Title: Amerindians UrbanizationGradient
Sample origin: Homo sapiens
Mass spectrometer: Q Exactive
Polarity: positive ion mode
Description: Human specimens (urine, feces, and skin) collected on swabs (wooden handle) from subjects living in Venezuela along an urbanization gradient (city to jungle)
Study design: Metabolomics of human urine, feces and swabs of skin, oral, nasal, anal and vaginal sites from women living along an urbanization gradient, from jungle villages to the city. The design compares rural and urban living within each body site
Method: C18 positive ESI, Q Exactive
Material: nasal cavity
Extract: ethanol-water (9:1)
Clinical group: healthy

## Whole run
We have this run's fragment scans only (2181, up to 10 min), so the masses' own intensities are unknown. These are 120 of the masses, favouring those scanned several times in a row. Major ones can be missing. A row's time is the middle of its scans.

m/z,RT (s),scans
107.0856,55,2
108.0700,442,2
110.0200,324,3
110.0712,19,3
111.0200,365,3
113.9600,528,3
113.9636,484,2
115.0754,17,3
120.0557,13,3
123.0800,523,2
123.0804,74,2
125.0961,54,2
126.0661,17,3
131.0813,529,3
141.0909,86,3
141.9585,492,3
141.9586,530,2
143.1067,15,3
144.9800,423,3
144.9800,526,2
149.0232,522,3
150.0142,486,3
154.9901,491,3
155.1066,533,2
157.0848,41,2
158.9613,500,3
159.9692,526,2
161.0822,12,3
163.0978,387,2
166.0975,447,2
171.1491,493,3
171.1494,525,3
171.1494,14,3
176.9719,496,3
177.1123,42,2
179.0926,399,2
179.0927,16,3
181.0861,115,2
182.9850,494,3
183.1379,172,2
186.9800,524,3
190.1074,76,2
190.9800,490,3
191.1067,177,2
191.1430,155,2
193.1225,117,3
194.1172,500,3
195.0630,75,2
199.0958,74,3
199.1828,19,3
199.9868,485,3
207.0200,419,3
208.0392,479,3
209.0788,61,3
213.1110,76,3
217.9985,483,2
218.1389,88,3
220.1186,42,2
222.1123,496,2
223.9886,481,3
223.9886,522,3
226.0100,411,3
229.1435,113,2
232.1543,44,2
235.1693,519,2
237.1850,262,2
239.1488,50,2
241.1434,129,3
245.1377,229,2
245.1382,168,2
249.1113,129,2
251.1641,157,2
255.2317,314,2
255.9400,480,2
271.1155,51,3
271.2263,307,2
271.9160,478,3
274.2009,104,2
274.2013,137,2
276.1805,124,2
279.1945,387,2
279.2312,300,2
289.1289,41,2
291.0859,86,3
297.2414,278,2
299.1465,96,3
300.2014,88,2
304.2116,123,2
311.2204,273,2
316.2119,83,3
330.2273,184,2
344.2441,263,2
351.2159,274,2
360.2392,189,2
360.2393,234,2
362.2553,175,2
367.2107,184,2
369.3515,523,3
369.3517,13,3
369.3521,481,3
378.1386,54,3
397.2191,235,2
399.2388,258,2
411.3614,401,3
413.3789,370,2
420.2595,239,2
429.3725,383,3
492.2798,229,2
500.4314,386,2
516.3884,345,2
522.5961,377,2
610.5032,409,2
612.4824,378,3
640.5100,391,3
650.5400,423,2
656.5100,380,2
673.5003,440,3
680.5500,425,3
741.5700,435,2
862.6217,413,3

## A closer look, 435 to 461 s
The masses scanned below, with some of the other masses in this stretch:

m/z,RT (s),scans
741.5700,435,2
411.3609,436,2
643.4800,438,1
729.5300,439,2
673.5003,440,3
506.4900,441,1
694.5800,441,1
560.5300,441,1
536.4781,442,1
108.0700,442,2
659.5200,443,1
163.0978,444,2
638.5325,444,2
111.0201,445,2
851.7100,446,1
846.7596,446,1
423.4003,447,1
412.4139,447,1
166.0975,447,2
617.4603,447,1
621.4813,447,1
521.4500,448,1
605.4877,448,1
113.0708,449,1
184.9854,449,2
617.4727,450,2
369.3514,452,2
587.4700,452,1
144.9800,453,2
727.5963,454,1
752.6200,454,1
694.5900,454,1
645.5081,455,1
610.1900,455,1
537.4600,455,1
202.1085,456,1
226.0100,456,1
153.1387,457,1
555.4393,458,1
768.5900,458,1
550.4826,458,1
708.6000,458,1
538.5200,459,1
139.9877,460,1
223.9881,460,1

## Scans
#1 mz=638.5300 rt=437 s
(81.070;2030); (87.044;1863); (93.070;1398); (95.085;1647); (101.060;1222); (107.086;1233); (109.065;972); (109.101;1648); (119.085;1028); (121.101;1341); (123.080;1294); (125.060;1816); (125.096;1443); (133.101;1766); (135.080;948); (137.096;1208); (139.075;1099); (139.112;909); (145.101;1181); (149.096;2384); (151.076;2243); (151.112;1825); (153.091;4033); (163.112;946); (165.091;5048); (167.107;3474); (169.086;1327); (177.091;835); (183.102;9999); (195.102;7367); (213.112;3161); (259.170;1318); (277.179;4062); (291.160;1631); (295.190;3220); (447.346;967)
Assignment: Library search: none. Formula: undetermined. By mass alone: 145.101 C11H13+, 119.085 C9H11+, 109.101 C8H13+, 107.086 C8H11+, 95.085 C7H11+, 93.070 C7H9+, 87.044 C4H7O2+, 81.070 C6H9+.

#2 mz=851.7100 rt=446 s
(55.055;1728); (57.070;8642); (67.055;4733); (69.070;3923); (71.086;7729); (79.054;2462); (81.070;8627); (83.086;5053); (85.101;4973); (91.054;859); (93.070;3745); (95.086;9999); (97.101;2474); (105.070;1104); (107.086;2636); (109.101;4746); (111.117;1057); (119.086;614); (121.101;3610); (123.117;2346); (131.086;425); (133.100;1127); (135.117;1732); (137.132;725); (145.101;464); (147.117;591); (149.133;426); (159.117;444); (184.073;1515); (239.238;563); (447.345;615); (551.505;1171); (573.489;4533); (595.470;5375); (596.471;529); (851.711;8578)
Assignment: Ion formula probably C53H96NaO6+.
Peak assignments:
  m/z 55.055 C4H7+
  m/z 57.070 C4H9+
  m/z 67.055 C5H7+
  m/z 69.070 C5H9+
  m/z 71.086 C5H11+
  m/z 79.054 C6H7+
  m/z 81.070 C6H9+
  m/z 83.086 C6H11+
  m/z 85.101 C6H13+
  m/z 91.054 C7H7+
  m/z 93.070 C7H9+
  m/z 95.086 C7H11+
  m/z 97.101 C7H13+
  m/z 105.070 C8H9+
  m/z 107.086 C8H11+
  m/z 109.101 C8H13+
  m/z 111.117 C8H15+
  m/z 119.086 C9H11+
  m/z 123.117 C9H15+
  m/z 131.086 C10H11+
  m/z 135.117 C10H15+
  m/z 137.132 C10H17+
  m/z 145.101 C11H13+
  m/z 147.117 C11H15+
  m/z 149.133 C11H17+
  m/z 159.117 C12H15+
  m/z 239.238 C16H31O+
  m/z 595.470 C37H64NaO4+
  m/z 851.711 precursor

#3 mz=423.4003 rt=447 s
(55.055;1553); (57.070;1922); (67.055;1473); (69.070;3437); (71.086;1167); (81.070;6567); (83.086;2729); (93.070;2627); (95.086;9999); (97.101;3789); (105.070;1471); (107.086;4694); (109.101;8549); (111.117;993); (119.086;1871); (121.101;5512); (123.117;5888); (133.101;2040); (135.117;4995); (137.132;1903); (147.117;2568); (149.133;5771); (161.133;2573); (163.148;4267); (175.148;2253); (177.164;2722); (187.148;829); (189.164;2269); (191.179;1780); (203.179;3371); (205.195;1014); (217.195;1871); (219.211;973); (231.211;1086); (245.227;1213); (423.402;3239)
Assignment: Ion formula probably C31H51+. A better scan would help confirm this. Confidence 0.89.
Peak assignments:
  m/z 55.055 C4H7+
  m/z 57.070 C4H9+
  m/z 67.055 C5H7+
  m/z 69.070 C5H9+
  m/z 71.086 C5H11+
  m/z 81.070 C6H9+
  m/z 83.086 C6H11+
  m/z 93.070 C7H9+
  m/z 95.086 C7H11+
  m/z 97.101 C7H13+
  m/z 105.070 C8H9+
  m/z 107.086 C8H11+
  m/z 109.101 C8H13+
  m/z 111.117 C8H15+
  m/z 119.086 C9H11+
  m/z 123.117 C9H15+
  m/z 135.117 C10H15+
  m/z 137.132 C10H17+
  m/z 147.117 C11H15+
  m/z 149.133 C11H17+
  m/z 161.133 C12H17+
  m/z 163.148 C12H19+
  m/z 175.148 C13H19+
  m/z 177.164 C13H21+
  m/z 187.148 C14H19+
  m/z 189.164 C14H21+
  m/z 191.179 C14H23+
  m/z 203.179 C15H23+
  m/z 205.195 C15H25+
  m/z 217.195 C16H25+
  m/z 219.211 C16H27+
  m/z 231.211 C17H27+ (C14H24 lost)
  m/z 245.227 C18H29+ (C13H22 lost)
  m/z 423.402 precursor

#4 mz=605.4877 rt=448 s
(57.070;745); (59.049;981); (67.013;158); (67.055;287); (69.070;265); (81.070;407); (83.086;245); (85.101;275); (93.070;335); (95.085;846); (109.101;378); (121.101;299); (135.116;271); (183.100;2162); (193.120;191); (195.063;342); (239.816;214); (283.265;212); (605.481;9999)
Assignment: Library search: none. Formula: undetermined. By mass alone: 109.101 C8H13+, 95.085 C7H11+, 93.070 C7H9+, 85.101 C6H13+, 83.086 C6H11+, 81.070 C6H9+, 69.070 C5H9+, 67.055 C5H7+, 59.049 C3H7O+, 57.070 C4H9+.

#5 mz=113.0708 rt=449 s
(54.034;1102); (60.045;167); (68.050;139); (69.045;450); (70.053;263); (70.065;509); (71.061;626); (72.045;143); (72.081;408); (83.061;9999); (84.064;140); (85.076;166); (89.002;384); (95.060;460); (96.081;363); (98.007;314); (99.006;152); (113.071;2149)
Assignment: The ion is C5H9N2O+. Confidence 1.00.
Possible structures for C5H8N2O [M+H]+ (probability):
  2H-pyrimidin-1-ylmethanol, OCN1C=CC=NC1 24%
  N#CCCN1COC1 (in silico) 3%
  something else 73%
Peak assignments:
  m/z 54.034 C3H4N+ (C2H5NO lost)
  m/z 69.045 C3H5N2+ (C2H4O lost)
  m/z 70.065 C4H8N+ (HNCO lost)
  m/z 71.061 C3H7N2+ (C2H2O lost)
  m/z 83.061 C4H7N2+ (CH2O lost)
  m/z 95.060 C5H7N2+ (H2O lost)
  m/z 113.071 precursor

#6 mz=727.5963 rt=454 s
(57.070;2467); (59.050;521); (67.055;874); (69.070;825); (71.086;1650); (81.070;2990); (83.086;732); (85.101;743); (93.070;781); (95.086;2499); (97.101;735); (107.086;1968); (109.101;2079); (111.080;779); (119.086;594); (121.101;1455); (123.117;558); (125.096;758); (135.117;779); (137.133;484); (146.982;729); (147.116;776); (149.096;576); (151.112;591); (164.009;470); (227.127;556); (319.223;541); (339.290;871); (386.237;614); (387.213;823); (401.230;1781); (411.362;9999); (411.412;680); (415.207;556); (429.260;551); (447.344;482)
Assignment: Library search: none. Ranked ion formulas (unconfirmed): C45H79N2O5+ 0.09. By mass alone: 147.116 C11H15+, 135.117 C10H15+, 123.117 C9H15+, 119.086 C9H11+, 109.101 C8H13+, 107.086 C8H11+, 97.101 C7H13+, 95.086 C7H11+, 93.070 C7H9+, 85.101 C6H13+, 83.086 C6H11+, 81.070 C6H9+, 71.086 C5H11+, 69.070 C5H9+, 67.055 C5H7+, 59.050 C3H7O+, 57.070 C4H9+.

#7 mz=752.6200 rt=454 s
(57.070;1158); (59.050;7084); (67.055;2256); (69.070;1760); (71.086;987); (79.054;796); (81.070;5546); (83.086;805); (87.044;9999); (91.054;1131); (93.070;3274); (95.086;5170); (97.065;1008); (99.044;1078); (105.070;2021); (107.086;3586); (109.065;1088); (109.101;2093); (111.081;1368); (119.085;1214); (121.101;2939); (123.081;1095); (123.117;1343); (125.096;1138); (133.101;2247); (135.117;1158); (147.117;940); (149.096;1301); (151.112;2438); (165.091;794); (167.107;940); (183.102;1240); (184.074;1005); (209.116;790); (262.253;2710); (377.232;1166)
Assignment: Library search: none. Ranked ion formulas (unconfirmed): C48H82NO5+ 0.17. By mass alone: 147.117 C11H15+, 135.117 C10H15+, 123.117 C9H15+, 119.085 C9H11+, 109.101 C8H13+, 107.086 C8H11+, 105.070 C8H9+, 95.086 C7H11+, 93.070 C7H9+, 91.054 C7H7+, 87.044 C4H7O2+, 83.086 C6H11+, 81.070 C6H9+, 79.054 C6H7+, 71.086 C5H11+, 69.070 C5H9+, 67.055 C5H7+, 59.050 C3H7O+, 57.070 C4H9+.

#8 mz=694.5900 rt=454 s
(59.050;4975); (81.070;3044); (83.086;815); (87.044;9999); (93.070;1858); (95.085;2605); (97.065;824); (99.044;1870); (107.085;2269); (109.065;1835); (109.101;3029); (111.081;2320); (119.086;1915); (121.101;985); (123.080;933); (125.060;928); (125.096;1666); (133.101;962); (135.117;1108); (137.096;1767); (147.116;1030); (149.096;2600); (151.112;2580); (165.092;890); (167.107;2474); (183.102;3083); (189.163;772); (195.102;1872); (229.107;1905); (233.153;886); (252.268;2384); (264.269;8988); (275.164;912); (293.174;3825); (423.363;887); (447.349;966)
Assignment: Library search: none. Formula: undetermined. By mass alone: 165.092 C10H13O2+, 147.116 C11H15+, 135.117 C10H15+, 119.086 C9H11+, 109.101 C8H13+, 107.085 C8H11+, 95.085 C7H11+, 93.070 C7H9+, 87.044 C4H7O2+, 83.086 C6H11+, 81.070 C6H9+, 59.050 C3H7O+.

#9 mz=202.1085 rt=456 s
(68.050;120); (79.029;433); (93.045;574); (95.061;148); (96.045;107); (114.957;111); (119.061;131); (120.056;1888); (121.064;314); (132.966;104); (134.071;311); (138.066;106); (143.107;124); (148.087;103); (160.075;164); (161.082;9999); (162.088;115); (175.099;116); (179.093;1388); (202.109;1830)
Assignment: The ion is C10H12N5+. Confidence 1.00.
Peak assignments:
  m/z 79.029 C4H3N2+ (C6H9N3 lost)
  m/z 93.045 C5H5N2+ (C5H7N3 lost)
  m/z 120.056 C6H6N3+ (C4H6N2 lost)
  m/z 161.082 C8H9N4+ (C2H3N lost)
  m/z 202.109 precursor

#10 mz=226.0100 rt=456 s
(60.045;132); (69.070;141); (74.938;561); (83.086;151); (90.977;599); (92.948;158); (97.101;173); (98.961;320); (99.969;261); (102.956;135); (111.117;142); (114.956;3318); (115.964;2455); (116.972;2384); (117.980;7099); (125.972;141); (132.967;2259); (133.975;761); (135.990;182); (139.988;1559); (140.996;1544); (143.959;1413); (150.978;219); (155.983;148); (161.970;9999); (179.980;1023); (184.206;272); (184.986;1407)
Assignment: Likely inorganic or metal-containing ion. Confidence 0.80.

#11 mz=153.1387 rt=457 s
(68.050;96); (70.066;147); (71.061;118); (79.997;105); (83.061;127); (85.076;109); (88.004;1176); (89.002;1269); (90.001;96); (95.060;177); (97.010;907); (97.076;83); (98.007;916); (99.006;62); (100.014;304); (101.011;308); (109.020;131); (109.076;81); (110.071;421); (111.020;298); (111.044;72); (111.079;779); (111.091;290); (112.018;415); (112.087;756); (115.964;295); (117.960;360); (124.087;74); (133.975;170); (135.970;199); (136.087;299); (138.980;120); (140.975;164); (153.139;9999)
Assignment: The ion is C9H17N2+. A better scan would help confirm this.

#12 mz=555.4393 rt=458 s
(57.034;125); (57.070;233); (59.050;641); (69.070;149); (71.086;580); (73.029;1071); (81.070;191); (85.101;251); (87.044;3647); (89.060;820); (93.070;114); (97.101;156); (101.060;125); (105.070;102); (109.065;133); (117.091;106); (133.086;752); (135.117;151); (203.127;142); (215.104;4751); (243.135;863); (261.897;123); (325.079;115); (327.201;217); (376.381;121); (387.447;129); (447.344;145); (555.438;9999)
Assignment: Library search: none. Formula: undetermined. By mass alone: 89.060 C4H9O2+, 87.044 C4H7O2+, 85.101 C6H13+, 73.029 C3H5O2+, 71.086 C5H11+, 59.050 C3H7O+. Often a marker: 89.060 (polyethylene glycol unit); isomers are possible.

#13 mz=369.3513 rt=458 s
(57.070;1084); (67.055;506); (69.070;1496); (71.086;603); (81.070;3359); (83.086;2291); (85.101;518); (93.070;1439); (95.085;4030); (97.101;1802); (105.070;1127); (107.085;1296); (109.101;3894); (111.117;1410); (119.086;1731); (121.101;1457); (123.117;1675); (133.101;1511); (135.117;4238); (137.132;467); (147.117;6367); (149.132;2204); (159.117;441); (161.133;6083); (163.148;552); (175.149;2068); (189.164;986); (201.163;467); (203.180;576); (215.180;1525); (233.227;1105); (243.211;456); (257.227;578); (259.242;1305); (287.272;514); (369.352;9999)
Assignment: The ion is C27H45+. Confidence 1.00. Class: Steroids and steroid derivatives.
Peak assignments:
  m/z 57.070 C4H9+
  m/z 67.055 C5H7+
  m/z 69.070 C5H9+
  m/z 71.086 C5H11+
  m/z 81.070 C6H9+
  m/z 83.086 C6H11+
  m/z 85.101 C6H13+
  m/z 93.070 C7H9+
  m/z 95.085 C7H11+
  m/z 97.101 C7H13+
  m/z 105.070 C8H9+
  m/z 107.085 C8H11+
  m/z 109.101 C8H13+
  m/z 111.117 C8H15+
  m/z 119.086 C9H11+
  m/z 123.117 C9H15+
  m/z 135.117 C10H15+
  m/z 137.132 C10H17+
  m/z 147.117 C11H15+
  m/z 149.132 C11H17+
  m/z 159.117 C12H15+
  m/z 161.133 C12H17+
  m/z 163.148 C12H19+
  m/z 175.149 C13H19+ (C14H26 lost)
  m/z 189.164 C14H21+ (C13H24 lost)
  m/z 201.163 C15H21+ (C12H24 lost)
  m/z 203.180 C15H23+ (C12H22 lost)
  m/z 215.180 C16H23+ (C11H22 lost)
  m/z 233.227 C17H29+ (C10H16 lost)
  m/z 243.211 C18H27+ (C9H18 lost)
  m/z 257.227 C19H29+ (C8H16 lost)
  m/z 259.242 C19H31+ (C8H14 lost)
  m/z 287.272 C21H35+ (C6H10 lost)
  m/z 369.352 precursor

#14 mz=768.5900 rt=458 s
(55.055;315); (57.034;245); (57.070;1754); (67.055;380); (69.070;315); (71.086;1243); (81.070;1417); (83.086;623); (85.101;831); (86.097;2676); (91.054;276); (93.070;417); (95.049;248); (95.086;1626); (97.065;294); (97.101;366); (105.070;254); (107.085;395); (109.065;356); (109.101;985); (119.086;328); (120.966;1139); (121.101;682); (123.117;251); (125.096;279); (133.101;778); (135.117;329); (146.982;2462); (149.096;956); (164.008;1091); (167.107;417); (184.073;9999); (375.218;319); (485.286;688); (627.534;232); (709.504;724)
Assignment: Ion formula probably C44H83NO7P+. Confidence 0.85. Class: Glycerophospholipids.
Peak assignments:
  m/z 57.070 C4H9+
  m/z 71.086 C5H11+
  m/z 81.070 C6H9+
  m/z 83.086 C6H11+
  m/z 85.101 C6H13+
  m/z 86.097 C5H12N+
  m/z 93.070 C7H9+
  m/z 95.086 C7H11+
  m/z 109.101 C8H13+
  m/z 149.096 C10H13O+
  m/z 167.107 C10H15O2+
  m/z 184.073 C5H15NO4P+

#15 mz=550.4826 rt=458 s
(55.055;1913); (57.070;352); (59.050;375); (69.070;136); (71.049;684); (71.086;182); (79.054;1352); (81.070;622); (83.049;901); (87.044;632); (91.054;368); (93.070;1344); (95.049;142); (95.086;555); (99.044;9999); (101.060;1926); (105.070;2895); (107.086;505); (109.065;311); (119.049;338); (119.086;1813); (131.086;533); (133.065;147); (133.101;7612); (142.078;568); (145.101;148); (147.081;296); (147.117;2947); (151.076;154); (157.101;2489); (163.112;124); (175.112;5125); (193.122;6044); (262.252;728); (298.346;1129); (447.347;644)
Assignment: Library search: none. Ranked ion formulas (unconfirmed): C34H64NO4+ 0.81. If C34H64NO4+: fragments: 298.346 C20H44N+, 262.252 C18H32N+, 193.122 C12H17O2+, 175.112 C12H15O+, 157.101 C12H13+, 147.117 C11H15+, 131.086 C10H11+, 119.086 C9H11+, 107.086 C8H11+, 105.070 C8H9+, 101.060 C5H9O2+, 99.044 C5H7O2+, 95.086 C7H11+, 93.070 C7H9+, 87.044 C4H7O2+, 83.049 C5H7O+, 81.070 C6H9+, 79.054 C6H7+, 71.049 C4H7O+, 55.055 C4H7+.

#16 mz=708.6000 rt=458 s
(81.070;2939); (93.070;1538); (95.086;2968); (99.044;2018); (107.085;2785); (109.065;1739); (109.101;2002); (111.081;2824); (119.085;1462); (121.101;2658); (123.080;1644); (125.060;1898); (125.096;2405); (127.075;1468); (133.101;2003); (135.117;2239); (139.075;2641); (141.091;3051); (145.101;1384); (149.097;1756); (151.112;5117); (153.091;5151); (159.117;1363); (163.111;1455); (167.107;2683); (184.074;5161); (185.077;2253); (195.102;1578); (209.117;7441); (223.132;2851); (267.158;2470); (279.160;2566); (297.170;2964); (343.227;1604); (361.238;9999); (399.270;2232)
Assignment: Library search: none. Formula: undetermined. By mass alone: 159.117 C12H15+, 145.101 C11H13+, 135.117 C10H15+, 119.085 C9H11+, 109.101 C8H13+, 107.085 C8H11+, 95.086 C7H11+, 93.070 C7H9+, 81.070 C6H9+.

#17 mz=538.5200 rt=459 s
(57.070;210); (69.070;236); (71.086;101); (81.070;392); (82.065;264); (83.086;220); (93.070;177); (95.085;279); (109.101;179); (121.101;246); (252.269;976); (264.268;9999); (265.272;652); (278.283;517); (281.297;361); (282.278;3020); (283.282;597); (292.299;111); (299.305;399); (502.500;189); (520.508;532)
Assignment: Cer 18:1;O2/16:0, C34H67NO3, [M+H]+; ceramide by its class-specific fragments.
Peak assignments:
  m/z 252.269 C17H34N+
  m/z 264.268 C18H34N+
  m/z 278.283 C19H36N+
  m/z 282.278 C18H36NO+
  m/z 520.508 C34H66NO2+ (H2O lost)

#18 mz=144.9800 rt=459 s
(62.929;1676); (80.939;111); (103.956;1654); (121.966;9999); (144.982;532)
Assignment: Likely inorganic or metal-containing ion. A better scan would help confirm this. Confidence 0.61.

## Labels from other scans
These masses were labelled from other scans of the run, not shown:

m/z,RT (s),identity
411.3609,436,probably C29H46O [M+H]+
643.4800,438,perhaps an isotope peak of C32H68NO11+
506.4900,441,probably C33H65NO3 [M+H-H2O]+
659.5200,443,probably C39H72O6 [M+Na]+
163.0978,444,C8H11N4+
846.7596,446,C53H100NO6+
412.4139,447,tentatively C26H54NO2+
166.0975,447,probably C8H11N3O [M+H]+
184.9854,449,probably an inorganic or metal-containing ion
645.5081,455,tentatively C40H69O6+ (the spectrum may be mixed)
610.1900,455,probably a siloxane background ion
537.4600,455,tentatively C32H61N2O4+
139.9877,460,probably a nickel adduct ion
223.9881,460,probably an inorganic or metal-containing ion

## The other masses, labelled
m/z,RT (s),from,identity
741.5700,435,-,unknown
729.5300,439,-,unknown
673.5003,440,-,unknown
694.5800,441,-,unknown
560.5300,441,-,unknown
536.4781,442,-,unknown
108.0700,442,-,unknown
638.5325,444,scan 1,unknown
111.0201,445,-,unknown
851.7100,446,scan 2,tentatively C53H96NaO6+
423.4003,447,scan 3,tentatively C31H51+
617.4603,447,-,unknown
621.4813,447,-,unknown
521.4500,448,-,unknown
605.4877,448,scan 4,unknown
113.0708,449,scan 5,C5H9N2O+
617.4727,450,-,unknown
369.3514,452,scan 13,C27H45+
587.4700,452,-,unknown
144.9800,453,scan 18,probably an inorganic or metal-containing ion
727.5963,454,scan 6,unknown
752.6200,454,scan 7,unknown
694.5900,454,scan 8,unknown
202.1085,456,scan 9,C10H12N5+
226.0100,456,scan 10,probably an inorganic or metal-containing ion
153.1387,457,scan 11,probably C9H17N2+
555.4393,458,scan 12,unknown
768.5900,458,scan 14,tentatively C44H83NO7P+
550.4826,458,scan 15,unknown
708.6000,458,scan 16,unknown
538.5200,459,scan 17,"Cer 18:1;O2/16:0, C34H67NO3 [M+H]+"